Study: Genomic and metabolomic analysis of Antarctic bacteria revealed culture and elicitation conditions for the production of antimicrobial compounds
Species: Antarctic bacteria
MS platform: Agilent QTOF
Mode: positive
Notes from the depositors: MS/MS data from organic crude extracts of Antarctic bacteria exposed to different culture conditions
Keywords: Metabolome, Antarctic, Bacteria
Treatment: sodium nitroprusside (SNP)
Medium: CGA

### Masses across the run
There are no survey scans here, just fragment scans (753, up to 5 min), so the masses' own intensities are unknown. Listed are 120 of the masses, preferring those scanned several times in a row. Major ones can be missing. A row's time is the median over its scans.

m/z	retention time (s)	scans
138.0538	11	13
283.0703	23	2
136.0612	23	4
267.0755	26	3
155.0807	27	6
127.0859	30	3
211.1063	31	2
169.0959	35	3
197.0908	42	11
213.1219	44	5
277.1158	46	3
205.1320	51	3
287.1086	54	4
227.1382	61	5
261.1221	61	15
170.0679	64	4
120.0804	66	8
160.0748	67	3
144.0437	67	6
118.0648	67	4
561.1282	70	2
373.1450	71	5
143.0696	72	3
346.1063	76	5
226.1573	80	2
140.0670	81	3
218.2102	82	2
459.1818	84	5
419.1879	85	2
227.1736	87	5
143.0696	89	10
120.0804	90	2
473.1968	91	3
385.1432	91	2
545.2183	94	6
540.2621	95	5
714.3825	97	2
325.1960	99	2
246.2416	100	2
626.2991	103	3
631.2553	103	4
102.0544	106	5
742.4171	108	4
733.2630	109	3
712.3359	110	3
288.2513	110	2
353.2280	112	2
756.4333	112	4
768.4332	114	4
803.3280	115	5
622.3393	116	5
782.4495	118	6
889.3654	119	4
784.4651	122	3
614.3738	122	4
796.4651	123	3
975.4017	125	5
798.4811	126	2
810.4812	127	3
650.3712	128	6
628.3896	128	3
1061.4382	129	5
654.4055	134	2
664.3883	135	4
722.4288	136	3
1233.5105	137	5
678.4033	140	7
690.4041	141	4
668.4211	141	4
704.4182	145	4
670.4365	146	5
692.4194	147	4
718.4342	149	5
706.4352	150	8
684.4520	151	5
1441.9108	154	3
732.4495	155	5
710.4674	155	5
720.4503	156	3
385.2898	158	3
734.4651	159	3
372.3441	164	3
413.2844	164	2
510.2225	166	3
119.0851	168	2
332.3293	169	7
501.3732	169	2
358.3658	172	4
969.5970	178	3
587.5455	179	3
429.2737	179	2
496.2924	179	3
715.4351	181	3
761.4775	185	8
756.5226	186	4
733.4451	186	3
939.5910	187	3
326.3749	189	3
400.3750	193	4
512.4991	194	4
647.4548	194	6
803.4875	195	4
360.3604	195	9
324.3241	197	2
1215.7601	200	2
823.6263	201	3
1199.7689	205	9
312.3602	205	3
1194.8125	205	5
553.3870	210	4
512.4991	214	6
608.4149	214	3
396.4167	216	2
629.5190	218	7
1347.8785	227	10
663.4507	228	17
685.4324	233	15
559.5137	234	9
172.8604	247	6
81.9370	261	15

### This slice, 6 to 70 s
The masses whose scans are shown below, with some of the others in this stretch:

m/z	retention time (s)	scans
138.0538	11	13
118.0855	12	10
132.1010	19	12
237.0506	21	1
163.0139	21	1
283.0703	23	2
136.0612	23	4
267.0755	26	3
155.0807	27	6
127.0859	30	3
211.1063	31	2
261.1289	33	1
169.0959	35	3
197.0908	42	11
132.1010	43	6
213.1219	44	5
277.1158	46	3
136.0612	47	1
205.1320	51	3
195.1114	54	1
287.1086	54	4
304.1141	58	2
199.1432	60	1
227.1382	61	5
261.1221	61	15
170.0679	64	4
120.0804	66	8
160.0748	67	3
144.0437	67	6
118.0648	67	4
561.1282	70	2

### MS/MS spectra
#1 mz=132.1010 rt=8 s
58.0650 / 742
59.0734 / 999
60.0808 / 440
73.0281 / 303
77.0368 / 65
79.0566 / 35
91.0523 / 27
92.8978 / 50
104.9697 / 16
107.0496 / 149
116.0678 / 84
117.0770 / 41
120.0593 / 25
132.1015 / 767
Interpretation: C6H14NO2+; most likely C6H13NO2 as [M+H]+. No structure assigned.
Fragment ions: m/z 58.0650 C3H8N+ (loss of C3H6O2) | m/z 60.0808 C3H10N+ (loss of C3H4O2) | m/z 73.0281 C3H5O2+ (loss of C3H9N) | m/z 132.1015 C6H14NO2+ precursor
Structure candidates for C6H13NO2 [M+H]+, most likely first: Beta-alanine betaine, C[N+](C)(C)CCC(=O)[O-]: 56% | none of these: 44%

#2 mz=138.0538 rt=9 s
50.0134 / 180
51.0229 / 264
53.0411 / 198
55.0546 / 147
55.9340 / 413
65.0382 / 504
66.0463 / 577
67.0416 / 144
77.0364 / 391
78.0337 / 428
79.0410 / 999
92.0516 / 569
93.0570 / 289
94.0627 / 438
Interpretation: Composition C7H8NO2+; not identified further.
Fragment ions: m/z 51.0229 C4H3+ (loss of C3H5NO2) | m/z 55.0546 C4H7+ (loss of C3HNO2) | m/z 65.0382 C5H5+ (loss of C2H3NO2) | m/z 78.0337 C5H4N+ (loss of C2H4O2)

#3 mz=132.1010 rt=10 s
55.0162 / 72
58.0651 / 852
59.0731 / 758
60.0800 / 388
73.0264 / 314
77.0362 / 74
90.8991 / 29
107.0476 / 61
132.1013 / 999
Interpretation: C6H14NO2+; most likely C6H13NO2 as [M+H]+. No structure assigned.
Fragment ions: m/z 55.0162 C3H3O+ | m/z 58.0651 C3H8N+ (loss of C3H6O2) | m/z 60.0800 C3H10N+ (loss of C3H4O2) | m/z 132.1013 C6H14NO2+ precursor
Structure candidates for C6H13NO2 [M+H]+, most likely first: Beta-alanine betaine, C[N+](C)(C)CCC(=O)[O-]: 56% | none of these: 44%

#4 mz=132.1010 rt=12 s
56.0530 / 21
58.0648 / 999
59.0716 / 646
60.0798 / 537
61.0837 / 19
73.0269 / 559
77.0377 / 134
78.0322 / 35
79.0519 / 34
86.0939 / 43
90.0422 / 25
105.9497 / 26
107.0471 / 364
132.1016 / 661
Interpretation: C6H14NO2+; most likely C6H13NO2 as [M+H]+. No structure assigned.
Fragment ions: m/z 58.0648 C3H8N+ (loss of C3H6O2) | m/z 60.0798 C3H10N+ (loss of C3H4O2) | m/z 73.0269 C3H5O2+ (loss of C3H9N) | m/z 132.1016 C6H14NO2+ precursor
Structure candidates for C6H13NO2 [M+H]+, most likely first: Beta-alanine betaine, C[N+](C)(C)CCC(=O)[O-]: 56% | none of these: 44%

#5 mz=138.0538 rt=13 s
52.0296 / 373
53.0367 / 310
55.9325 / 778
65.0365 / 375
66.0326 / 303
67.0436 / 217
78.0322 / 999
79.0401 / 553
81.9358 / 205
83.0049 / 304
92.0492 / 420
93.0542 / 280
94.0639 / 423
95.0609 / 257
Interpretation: Composition C7H8NO2+; not identified further.
Fragment ions: m/z 66.0326 C4H4N+ (loss of C3H4O2) | m/z 78.0322 C5H4N+ (loss of C2H4O2) | m/z 92.0492 C6H6N+ (loss of CH2O2) | m/z 94.0639 C6H8N+ (loss of CO2)

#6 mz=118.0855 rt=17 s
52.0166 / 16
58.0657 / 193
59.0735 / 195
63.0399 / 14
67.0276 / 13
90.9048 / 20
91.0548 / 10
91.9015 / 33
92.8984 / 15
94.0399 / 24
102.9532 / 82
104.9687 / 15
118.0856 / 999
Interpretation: Composition C5H12NO2+; not identified further.
Fragment ions: m/z 52.0166 C3H2N+ | m/z 58.0657 C3H8N+ (loss of C2H4O2) | m/z 118.0856 C5H12NO2+ precursor

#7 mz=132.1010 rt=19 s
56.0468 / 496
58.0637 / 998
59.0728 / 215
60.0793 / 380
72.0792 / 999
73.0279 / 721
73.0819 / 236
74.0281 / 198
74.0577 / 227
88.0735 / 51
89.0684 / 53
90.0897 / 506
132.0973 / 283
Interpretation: Composition C6H14NO2+; not identified further.
Fragment ions: m/z 58.0637 C3H8N+ (loss of C3H6O2) | m/z 60.0793 C3H10N+ (loss of C3H4O2) | m/z 72.0792 C4H10N+ (loss of C2H4O2) | m/z 73.0279 C3H5O2+ (loss of C3H9N) | m/z 90.0897 C4H12NO+ (loss of C2H2O)
Structure candidates for C6H14NO2 [M]+, most likely first: acetyloxymethyl(trimethyl)azanium, CC(=O)OC[N+](C)(C)C: 28% | none of these: 72%

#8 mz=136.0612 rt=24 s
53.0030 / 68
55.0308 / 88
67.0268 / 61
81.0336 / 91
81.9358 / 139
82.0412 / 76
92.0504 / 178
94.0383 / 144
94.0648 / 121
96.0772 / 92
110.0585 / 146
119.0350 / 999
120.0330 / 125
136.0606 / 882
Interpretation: Composition C5H6N5+; not identified further.
Fragment ions: m/z 82.0412 C3H4N3+ (loss of C2H2N2) | m/z 94.0383 C4H4N3+ (loss of CH2N2) | m/z 119.0350 C5H3N4+ (loss of NH3) | m/z 136.0606 C5H6N5+ precursor

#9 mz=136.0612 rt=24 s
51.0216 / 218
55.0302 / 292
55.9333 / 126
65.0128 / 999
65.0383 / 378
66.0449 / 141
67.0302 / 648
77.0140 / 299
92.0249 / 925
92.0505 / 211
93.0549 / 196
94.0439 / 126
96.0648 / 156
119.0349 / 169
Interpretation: [M+H]+ of C5H5N5. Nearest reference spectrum Adenine, Nc1ncnc2[nH]cnc12; the fit is partial, so an isomer is as likely.
Fragment ions: m/z 55.0302 C2H3N2+ (loss of C3H3N3) | m/z 65.0128 C3HN2+ (loss of C2H5N3) | m/z 67.0302 C3H3N2+ (loss of C2H3N3) | m/z 77.0140 C4HN2+ (loss of CH5N3) | m/z 92.0249 C4H2N3+ (loss of CH4N2) | m/z 119.0349 C5H3N4+ (loss of NH3)

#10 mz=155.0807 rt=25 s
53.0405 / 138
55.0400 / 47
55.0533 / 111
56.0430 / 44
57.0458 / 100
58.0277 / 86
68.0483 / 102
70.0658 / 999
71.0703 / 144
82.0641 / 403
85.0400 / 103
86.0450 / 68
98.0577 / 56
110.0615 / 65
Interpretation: C7H11N2O2+; most likely C7H10N2O2 as [M+H]+. No structure assigned.
Fragment ions: m/z 55.0533 C4H7+ (loss of C3H4N2O2) | m/z 57.0458 C2H5N2+ (loss of C5H6O2) | m/z 58.0277 C2H4NO+ (loss of C5H7NO) | m/z 68.0483 C4H6N+ (loss of C3H5NO2) | m/z 70.0658 C4H8N+ (loss of C3H3NO2) | m/z 82.0641 C5H8N+ (loss of C2H3NO2) | m/z 85.0400 C3H5N2O+ (loss of C4H6O)
Structure candidates for C7H10N2O2 [M+H]+, most likely first: Cyclo-prolylglycine, O=C1NCC(=O)N2CCCC12: 38% | 3-prop-2-enylpiperazine-2,5-dione, C=CCC1NC(=O)CNC1=O: 15% | 3-propan-2-ylidenepiperazine-2,5-dione, CC(C)=C1NC(=O)CNC1=O: 6% | 6,7,8,8a-tetrahydro-4H-pyrrolo[1,2-a]pyrazine-1,3-dione, O=C1CN2CCCC2C(=O)N1: 3% | none of these: 38%

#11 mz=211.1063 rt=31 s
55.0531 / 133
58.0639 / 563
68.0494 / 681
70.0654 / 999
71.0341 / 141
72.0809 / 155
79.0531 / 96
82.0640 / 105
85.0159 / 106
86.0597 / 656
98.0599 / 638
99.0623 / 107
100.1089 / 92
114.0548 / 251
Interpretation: C10H15N2O3+; most likely C10H14N2O3 as [M+H]+. No structure assigned.
Fragment ions: m/z 55.0531 C4H7+ (loss of C6H8N2O3) | m/z 58.0639 C3H8N+ (loss of C7H7NO3) | m/z 68.0494 C4H6N+ (loss of C6H9NO3) | m/z 70.0654 C4H8N+ (loss of C6H7NO3) | m/z 72.0809 C4H10N+ (loss of C6H5NO3) | m/z 79.0531 C6H7+ (loss of C4H8N2O3) | m/z 82.0640 C5H8N+ (loss of C5H7NO3) | m/z 86.0597 C4H8NO+ (loss of C6H7NO2) | m/z 98.0599 C5H8NO+ (loss of C5H7NO2) | m/z 114.0548 C5H8NO2+ (loss of C5H7NO)
Structure candidates for C10H14N2O3 [M+H]+, most likely first: Cyclic-Pro-hyp, O=C1C2CC(O)CN2C(=O)C2CCCN12: 47% | none of these: 53%

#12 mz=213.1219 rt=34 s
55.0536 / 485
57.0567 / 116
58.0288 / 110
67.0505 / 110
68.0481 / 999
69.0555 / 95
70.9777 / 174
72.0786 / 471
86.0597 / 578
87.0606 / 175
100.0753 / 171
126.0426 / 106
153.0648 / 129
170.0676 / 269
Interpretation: C10H17N2O3+; most likely C10H16N2O3 as [M+H]+. No structure assigned. Class: Carboxylic acids and derivatives.
Fragment ions: m/z 55.0536 C4H7+ (loss of C6H10N2O3) | m/z 58.0288 C2H4NO+ (loss of C8H13NO2) | m/z 68.0481 C4H6N+ (loss of C6H11NO3) | m/z 86.0597 C4H8NO+ (loss of C6H9NO2) | m/z 100.0753 C5H10NO+ (loss of C5H7NO2) | m/z 153.0648 C7H9N2O2+ (loss of C3H8O)
Structure candidates for C10H16N2O3 [M+H]+, most likely first: CC(C)C1NC(=O)C2CC(O)CN2C1=O: 49% | CC(C)C1NC(=O)C2C(O)CCN2C1=O: 10% | none of these: 41%

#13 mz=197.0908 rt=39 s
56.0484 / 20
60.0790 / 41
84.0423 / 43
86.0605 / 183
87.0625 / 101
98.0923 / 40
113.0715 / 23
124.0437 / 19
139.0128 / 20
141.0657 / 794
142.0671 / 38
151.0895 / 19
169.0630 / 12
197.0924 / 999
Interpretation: Composition C9H13N2O3+; not identified further.
Fragment ions: m/z 60.0790 C3H10N+ (loss of C6H3NO3) | m/z 86.0605 C4H8NO+ (loss of C5H5NO2) | m/z 141.0657 C6H9N2O2+ (loss of C3H4O) | m/z 197.0924 C9H13N2O3+ precursor
Structure candidates, most likely first: CC=C1NC(=O)C2CC(O)CN2C1=O as [M+H]+ (in silico): 11% | O=C1NC(CCO)C(=O)N2CC(O)CC12 as [M+H-H2O]+: 5% | none of these: 84%

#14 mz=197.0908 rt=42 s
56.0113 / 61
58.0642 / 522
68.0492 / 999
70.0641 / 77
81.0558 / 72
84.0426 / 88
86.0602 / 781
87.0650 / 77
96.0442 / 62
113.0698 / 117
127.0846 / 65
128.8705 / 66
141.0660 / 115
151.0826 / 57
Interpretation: C9H13N2O3+; most likely C9H12N2O3 as [M+H]+. No structure assigned.
Fragment ions: m/z 56.0113 C2H2NO+ (loss of C7H11NO2) | m/z 58.0642 C3H8N+ (loss of C6H5NO3) | m/z 68.0492 C4H6N+ (loss of C5H7NO3) | m/z 70.0641 C4H8N+ (loss of C5H5NO3) | m/z 84.0426 C4H6NO+ (loss of C5H7NO2) | m/z 86.0602 C4H8NO+ (loss of C5H5NO2) | m/z 96.0442 C5H6NO+ (loss of C4H7NO2) | m/z 113.0698 C5H9N2O+ (loss of C4H4O2) | m/z 127.0846 C6H11N2O+ (loss of C3H2O2) | m/z 141.0660 C6H9N2O2+ (loss of C3H4O)
Structure candidates for C9H12N2O3 [M+H]+, most likely first: C=CCN1C(=O)N2CCCC2(O)C1=O: 4% | C=CCN1C(=O)C2CC(O)CN2C1=O (in silico): 3% | C=CC1NC(=O)C2CC(O)CN2C1=O (in silico): 3% | O=C1C2CC(O)CN2C(=O)N1C1CC1 (in silico): 3% | none of these: 87%

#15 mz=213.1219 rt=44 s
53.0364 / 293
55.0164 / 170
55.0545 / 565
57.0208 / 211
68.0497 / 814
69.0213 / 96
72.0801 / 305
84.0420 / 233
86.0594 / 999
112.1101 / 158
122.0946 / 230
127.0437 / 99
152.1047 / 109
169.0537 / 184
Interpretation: C10H17N2O3+; most likely C10H16N2O3 as [M+H]+. No structure assigned.
Fragment ions: m/z 55.0164 C3H3O+ (loss of C7H14N2O2) | m/z 55.0545 C4H7+ (loss of C6H10N2O3) | m/z 68.0497 C4H6N+ (loss of C6H11NO3) | m/z 72.0801 C4H10N+ (loss of C6H7NO3) | m/z 86.0594 C4H8NO+ (loss of C6H9NO2) | m/z 112.1101 C7H14N+ (loss of C3H3NO3) | m/z 122.0946 C8H12N+ (loss of C2H5NO3)
Structure candidates for C10H16N2O3 [M+H]+, most likely first: CC(C)C1NC(=O)C2CC(O)CN2C1=O: 49% | CC(C)C1NC(=O)C2C(O)CCN2C1=O: 10% | none of these: 41%

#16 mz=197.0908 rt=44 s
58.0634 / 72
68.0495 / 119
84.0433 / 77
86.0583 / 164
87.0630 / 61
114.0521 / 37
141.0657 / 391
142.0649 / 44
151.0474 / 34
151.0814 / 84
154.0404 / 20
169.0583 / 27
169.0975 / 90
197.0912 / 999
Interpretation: Composition C9H13N2O3+; not identified further.
Fragment ions: m/z 58.0634 C3H8N+ (loss of C6H5NO3) | m/z 68.0495 C4H6N+ (loss of C5H7NO3) | m/z 84.0433 C4H6NO+ (loss of C5H7NO2) | m/z 86.0583 C4H8NO+ (loss of C5H5NO2) | m/z 141.0657 C6H9N2O2+ (loss of C3H4O) | m/z 169.0975 C8H13N2O2+ (loss of CO) | m/z 197.0912 C9H13N2O3+ precursor
Structure candidates, most likely first: CC=C1NC(=O)C2CC(O)CN2C1=O as [M+H]+ (in silico): 11% | O=C1NC(CCO)C(=O)N2CC(O)CC12 as [M+H-H2O]+: 5% | none of these: 84%

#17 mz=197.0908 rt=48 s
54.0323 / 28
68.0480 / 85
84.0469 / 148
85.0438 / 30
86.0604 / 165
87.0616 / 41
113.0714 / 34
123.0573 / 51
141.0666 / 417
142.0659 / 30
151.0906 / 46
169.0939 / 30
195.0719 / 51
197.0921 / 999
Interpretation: Composition C9H13N2O3+; not identified further.
Fragment ions: m/z 54.0323 C3H4N+ (loss of C6H9NO3) | m/z 68.0480 C4H6N+ (loss of C5H7NO3) | m/z 86.0604 C4H8NO+ (loss of C5H5NO2) | m/z 113.0714 C5H9N2O+ (loss of C4H4O2) | m/z 141.0666 C6H9N2O2+ (loss of C3H4O) | m/z 197.0921 C9H13N2O3+ precursor
Structure candidates, most likely first: CC=C1NC(=O)C2CC(O)CN2C1=O as [M+H]+ (in silico): 11% | O=C1NC(CCO)C(=O)N2CC(O)CC12 as [M+H-H2O]+: 5% | none of these: 84%

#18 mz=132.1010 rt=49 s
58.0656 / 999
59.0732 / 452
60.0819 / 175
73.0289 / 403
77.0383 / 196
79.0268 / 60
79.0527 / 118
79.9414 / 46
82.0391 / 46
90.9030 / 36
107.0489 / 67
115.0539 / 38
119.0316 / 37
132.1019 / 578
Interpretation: Composition C6H14NO2+; not identified further. A better scan would help confirm this.
Fragment ions: m/z 58.0656 C3H8N+ (loss of C3H6O2) | m/z 60.0819 C3H10N+ (loss of C3H4O2) | m/z 73.0289 C3H5O2+ (loss of C3H9N) | m/z 79.0527 C6H7+ (loss of 2 H2O + NH3) | m/z 132.1019 C6H14NO2+ precursor
Structure candidates, most likely first: (2-hydroxy-3-oxopropyl)-trimethylazanium, C[N+](C)(C)CC(O)C=O as [M]+: 17% | Beta-alanine betaine, C[N+](C)(C)CCC(=O)[O-] as [M+H]+: 13% | none of these: 70%

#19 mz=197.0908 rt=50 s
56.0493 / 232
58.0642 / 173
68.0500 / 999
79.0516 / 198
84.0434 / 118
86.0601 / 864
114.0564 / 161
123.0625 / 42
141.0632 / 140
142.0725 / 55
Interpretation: C9H13N2O3+; most likely C9H12N2O3 as [M+H]+. No structure assigned.
Fragment ions: m/z 56.0493 C3H6N+ (loss of C6H7NO3) | m/z 58.0642 C3H8N+ (loss of C6H5NO3) | m/z 68.0500 C4H6N+ (loss of C5H7NO3) | m/z 84.0434 C4H6NO+ (loss of C5H7NO2) | m/z 86.0601 C4H8NO+ (loss of C5H5NO2)
Structure candidates for C9H12N2O3 [M+H]+, most likely first: C=CCN1C(=O)N2CCCC2(O)C1=O: 4% | C=CCN1C(=O)C2CC(O)CN2C1=O (in silico): 3% | C=CC1NC(=O)C2CC(O)CN2C1=O (in silico): 3% | O=C1C2CC(O)CN2C(=O)N1C1CC1 (in silico): 3% | none of these: 87%

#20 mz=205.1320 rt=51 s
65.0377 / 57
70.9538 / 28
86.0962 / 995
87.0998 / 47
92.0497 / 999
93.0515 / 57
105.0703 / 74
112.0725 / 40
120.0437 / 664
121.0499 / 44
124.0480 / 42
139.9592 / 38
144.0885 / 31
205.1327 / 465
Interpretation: C12H17N2O+; most likely C12H16N2O as [M+H]+. No structure assigned.
Fragment ions: m/z 65.0377 C5H5+ (loss of C7H12N2O) | m/z 86.0962 C5H12N+ (loss of C7H5NO) | m/z 92.0497 C6H6N+ (loss of C6H11NO) | m/z 105.0703 C8H9+ (loss of C4H8N2O) | m/z 120.0437 C7H6NO+ (loss of C5H11N) | m/z 205.1327 C12H17N2O+ precursor
Structure candidates for C12H16N2O [M+H]+, most likely first: (2-aminophenyl)-piperidin-1-ylmethanone, Nc1ccccc1C(=O)N1CCCCC1: 12% | 1-piperidin-1-yl-2-pyridin-4-ylethanone, O=C(Cc1ccncc1)N1CCCCC1: 4% | none of these: 84%

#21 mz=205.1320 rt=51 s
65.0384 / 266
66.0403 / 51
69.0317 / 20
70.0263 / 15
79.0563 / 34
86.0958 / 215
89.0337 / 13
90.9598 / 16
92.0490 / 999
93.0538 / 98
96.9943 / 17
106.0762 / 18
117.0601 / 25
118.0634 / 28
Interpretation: C12H17N2O+; most likely C12H16N2O as [M+H]+. No structure assigned.
Fragment ions: m/z 65.0384 C5H5+ (loss of C7H12N2O) | m/z 86.0958 C5H12N+ (loss of C7H5NO) | m/z 92.0490 C6H6N+ (loss of C6H11NO)

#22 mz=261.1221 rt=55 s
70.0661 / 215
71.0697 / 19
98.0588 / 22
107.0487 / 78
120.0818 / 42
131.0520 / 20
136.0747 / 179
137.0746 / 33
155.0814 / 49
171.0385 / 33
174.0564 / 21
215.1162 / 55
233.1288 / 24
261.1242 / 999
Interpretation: Level 3: C14H16N2O3 | [M+H]+ | cyclo(tyrosyl-prolyl) or isomer | C1CC2C(O)=NC(Cc3ccc(O)cc3)C(=O)N2C1.
Fragment ions: m/z 70.0661 C4H8N+ (loss of C10H9NO3) | m/z 98.0588 C5H8NO+ (loss of C9H9NO2) | m/z 107.0487 C7H7O+ (loss of C7H10N2O2) | m/z 136.0747 C8H10NO+ (loss of C6H7NO2) | m/z 155.0814 C7H11N2O2+ (loss of C7H6O) | m/z 233.1288 C13H17N2O2+ (loss of CO) | m/z 261.1242 C14H17N2O3+ precursor

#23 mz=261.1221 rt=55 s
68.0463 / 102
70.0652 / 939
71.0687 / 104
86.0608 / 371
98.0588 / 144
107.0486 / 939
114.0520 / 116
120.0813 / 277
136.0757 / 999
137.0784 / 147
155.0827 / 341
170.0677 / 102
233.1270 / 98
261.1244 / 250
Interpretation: C14H16N2O3, [M+H]+: cyclo(tyrosyl-prolyl) or an isomer (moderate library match). O=C1C(Cc2ccc(O)cc2)N=C(O)C2CCCN12.
Fragment ions: m/z 70.0652 C4H8N+ (loss of C10H9NO3) | m/z 98.0588 C5H8NO+ (loss of C9H9NO2) | m/z 107.0486 C7H7O+ (loss of C7H10N2O2) | m/z 136.0757 C8H10NO+ (loss of C6H7NO2) | m/z 233.1270 C13H17N2O2+ (loss of CO) | m/z 261.1244 C14H17N2O3+ precursor

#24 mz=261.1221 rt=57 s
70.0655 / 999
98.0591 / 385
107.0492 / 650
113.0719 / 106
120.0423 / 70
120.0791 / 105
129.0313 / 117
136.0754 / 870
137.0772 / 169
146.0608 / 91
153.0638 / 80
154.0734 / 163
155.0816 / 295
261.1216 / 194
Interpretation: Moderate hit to cyclo(tyrosyl-prolyl), N12CCCC1C(O)=NC(Cc1ccc(O)cc1)C2=O; C14H16N2O3 as [M+H]+. The formula is firmer than the structure.
Fragment ions: m/z 70.0655 C4H8N+ (loss of C10H9NO3) | m/z 98.0591 C5H8NO+ (loss of C9H9NO2) | m/z 107.0492 C7H7O+ (loss of C7H10N2O2) | m/z 113.0719 C5H9N2O+ (loss of C9H8O2) | m/z 136.0754 C8H10NO+ (loss of C6H7NO2) | m/z 155.0816 C7H11N2O2+ (loss of C7H6O) | m/z 261.1216 C14H17N2O3+ precursor

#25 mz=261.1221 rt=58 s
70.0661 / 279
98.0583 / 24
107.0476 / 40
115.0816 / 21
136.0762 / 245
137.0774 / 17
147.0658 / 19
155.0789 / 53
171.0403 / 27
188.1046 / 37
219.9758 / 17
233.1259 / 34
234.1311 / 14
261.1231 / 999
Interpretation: Formula C14H16N2O3, ion [M+H]+. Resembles cyclo(tyrosyl-prolyl) (O=C1C(Cc2ccc(O)cc2)N=C(O)C2CCCN12) but not peak for peak; possibly an isomer.
Fragment ions: m/z 70.0661 C4H8N+ (loss of C10H9NO3) | m/z 98.0583 C5H8NO+ (loss of C9H9NO2) | m/z 107.0476 C7H7O+ (loss of C7H10N2O2) | m/z 136.0762 C8H10NO+ (loss of C6H7NO2) | m/z 188.1046 C12H14NO+ (loss of C2H3NO2) | m/z 233.1259 C13H17N2O2+ (loss of CO) | m/z 261.1231 C14H17N2O3+ precursor

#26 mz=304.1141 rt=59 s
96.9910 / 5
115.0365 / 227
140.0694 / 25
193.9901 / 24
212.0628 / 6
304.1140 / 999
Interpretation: Composition C14H19NNaO5+; not identified further.
Fragment ions: m/z 115.0365 C3H8NaO3+ (loss of C11H11NO2) | m/z 140.0694 C7H10NO2+ (loss of C7H9NaO3) | m/z 304.1140 C14H19NNaO5+ precursor

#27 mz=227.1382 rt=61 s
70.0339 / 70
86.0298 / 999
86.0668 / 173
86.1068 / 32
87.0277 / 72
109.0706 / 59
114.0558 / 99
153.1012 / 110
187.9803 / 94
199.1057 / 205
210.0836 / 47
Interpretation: Tentative composition C11H19N2O3+. A better scan would help confirm this.

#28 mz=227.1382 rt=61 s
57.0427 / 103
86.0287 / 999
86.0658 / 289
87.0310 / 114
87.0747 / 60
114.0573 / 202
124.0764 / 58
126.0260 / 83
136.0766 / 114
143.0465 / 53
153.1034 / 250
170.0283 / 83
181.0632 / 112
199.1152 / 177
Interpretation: Tentative composition C11H19N2O3+. A better scan would help confirm this. Some main peaks are unassigned, so the spectrum may be mixed.

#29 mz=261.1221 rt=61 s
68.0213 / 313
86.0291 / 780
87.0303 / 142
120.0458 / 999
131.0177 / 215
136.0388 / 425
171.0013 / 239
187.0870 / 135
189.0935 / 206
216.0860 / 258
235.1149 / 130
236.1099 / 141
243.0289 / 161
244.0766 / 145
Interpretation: Composition C14H17N2O3+; not identified further. A better scan would help confirm this.

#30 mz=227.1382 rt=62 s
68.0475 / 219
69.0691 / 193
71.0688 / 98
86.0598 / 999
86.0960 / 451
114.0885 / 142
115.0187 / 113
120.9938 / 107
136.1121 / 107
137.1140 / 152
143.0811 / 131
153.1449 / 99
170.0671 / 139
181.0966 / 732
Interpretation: C11H19N2O3+; most likely C11H18N2O3 as [M+H]+. No structure assigned. Class: Carboxylic acids and derivatives.
Fragment ions: m/z 69.0691 C5H9+ (loss of C6H10N2O3) | m/z 86.0598 C4H8NO+ (loss of C7H11NO2) | m/z 86.0960 C5H12N+ (loss of C6H7NO3) | m/z 136.1121 C9H14N+ (loss of C2H5NO3) | m/z 143.0811 C6H11N2O2+ (loss of C5H8O) | m/z 181.0966 C9H13N2O2+ (loss of C2H6O)
Structure candidates for C11H18N2O3 [M+H]+, most likely first: cyclo(L-Leu-L-4-Hyp), CC(C)CC1NC(=O)C2CC(O)CN2C1=O: 9% | cyclo(2-Hydroxy-Pro-Leu), CC(C)CC1NC(=O)C2(O)CCCN2C1=O: 6% | none of these: 85%

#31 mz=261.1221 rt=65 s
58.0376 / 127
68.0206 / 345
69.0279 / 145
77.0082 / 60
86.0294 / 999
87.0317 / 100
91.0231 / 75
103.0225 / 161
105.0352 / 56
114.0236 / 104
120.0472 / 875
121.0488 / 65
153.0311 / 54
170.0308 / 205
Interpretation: Composition C14H17N2O3+; not identified further. A better scan would help confirm this. Some main peaks are unassigned, so the spectrum may be mixed.

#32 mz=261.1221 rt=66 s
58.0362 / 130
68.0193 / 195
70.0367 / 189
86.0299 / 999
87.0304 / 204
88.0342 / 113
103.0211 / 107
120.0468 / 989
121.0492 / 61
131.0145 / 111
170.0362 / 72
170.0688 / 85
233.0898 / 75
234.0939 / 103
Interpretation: Tentative composition C14H17N2O3+. A better scan would help confirm this.

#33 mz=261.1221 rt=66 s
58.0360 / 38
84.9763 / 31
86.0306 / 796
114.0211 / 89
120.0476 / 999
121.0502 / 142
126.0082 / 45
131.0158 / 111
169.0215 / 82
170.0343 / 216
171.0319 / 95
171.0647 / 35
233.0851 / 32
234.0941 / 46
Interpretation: Composition C14H17N2O3+; not identified further. A better scan would help confirm this. Some main peaks are unassigned, so the spectrum may be mixed.

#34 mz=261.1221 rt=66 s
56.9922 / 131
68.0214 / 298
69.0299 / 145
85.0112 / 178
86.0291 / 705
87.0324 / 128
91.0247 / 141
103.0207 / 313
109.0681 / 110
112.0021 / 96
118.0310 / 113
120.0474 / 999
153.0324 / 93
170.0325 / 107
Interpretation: Composition C14H17N2O3+; not identified further. A better scan would help confirm this. Some main peaks are unassigned, so the spectrum may be mixed.

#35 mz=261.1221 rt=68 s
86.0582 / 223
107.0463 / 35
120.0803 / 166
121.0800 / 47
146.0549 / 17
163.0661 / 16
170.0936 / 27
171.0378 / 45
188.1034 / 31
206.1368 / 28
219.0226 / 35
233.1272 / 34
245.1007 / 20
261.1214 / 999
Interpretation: C14H17N2O3+; most likely C14H16N2O3 as [M+H]+. No structure assigned. A better scan would help confirm this.
Fragment ions: m/z 86.0582 C4H8NO+ (loss of C10H9NO2) | m/z 107.0463 C2H7N2O3+ (loss of C12H10) | m/z 120.0803 C8H10N+ (loss of C6H7NO3) | m/z 233.1272 C13H17N2O2+ (loss of CO) | m/z 261.1214 C14H17N2O3+ precursor

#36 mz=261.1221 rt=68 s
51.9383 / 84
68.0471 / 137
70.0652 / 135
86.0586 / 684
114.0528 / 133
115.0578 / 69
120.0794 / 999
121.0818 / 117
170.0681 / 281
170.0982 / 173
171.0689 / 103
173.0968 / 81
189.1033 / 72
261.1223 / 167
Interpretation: C14H17N2O3+; most likely C14H16N2O3 as [M+H]+. No structure assigned. A better scan would help confirm this.
Fragment ions: m/z 70.0652 C4H8N+ (loss of C10H9NO3) | m/z 86.0586 C4H8NO+ (loss of C10H9NO2) | m/z 120.0794 C8H10N+ (loss of C6H7NO3) | m/z 173.0968 C12H13O+ (loss of C2H4N2O2) | m/z 189.1033 C11H13N2O+ (loss of C3H4O2) | m/z 261.1223 C14H17N2O3+ precursor

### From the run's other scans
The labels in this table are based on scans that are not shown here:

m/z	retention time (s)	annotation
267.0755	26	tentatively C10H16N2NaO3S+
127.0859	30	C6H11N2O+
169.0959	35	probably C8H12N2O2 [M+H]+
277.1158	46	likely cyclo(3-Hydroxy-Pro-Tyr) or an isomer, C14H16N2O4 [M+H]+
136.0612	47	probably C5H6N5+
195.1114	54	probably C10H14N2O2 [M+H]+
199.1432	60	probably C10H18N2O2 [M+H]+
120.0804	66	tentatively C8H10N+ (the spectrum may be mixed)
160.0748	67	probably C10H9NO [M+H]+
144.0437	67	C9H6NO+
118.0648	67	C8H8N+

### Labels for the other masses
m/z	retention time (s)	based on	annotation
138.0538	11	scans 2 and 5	C7H8NO2+
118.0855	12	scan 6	C5H12NO2+
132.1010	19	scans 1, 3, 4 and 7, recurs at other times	probably C6H13NO2 [M+H]+ (perhaps background, or a peak's tail)
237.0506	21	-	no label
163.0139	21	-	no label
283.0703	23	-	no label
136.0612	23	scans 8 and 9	tentatively Adenine or an isomer, C5H5N5 [M+H]+
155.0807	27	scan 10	probably C7H10N2O2 [M+H]+
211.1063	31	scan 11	probably C10H14N2O3 [M+H]+
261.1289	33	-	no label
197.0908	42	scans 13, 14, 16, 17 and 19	probably C9H12N2O3 [M+H]+
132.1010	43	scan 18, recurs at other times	probably C6H14NO2+ (perhaps background, or a peak's tail)
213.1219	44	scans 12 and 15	probably C10H16N2O3 [M+H]+
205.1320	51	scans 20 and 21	probably C12H16N2O [M+H]+
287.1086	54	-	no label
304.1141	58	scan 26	C14H19NNaO5+
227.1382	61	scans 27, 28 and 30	probably C11H18N2O3 [M+H]+
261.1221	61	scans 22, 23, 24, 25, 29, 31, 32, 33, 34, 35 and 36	tentatively cyclo(tyrosyl-prolyl) or an isomer, C14H16N2O3 [M+H]+
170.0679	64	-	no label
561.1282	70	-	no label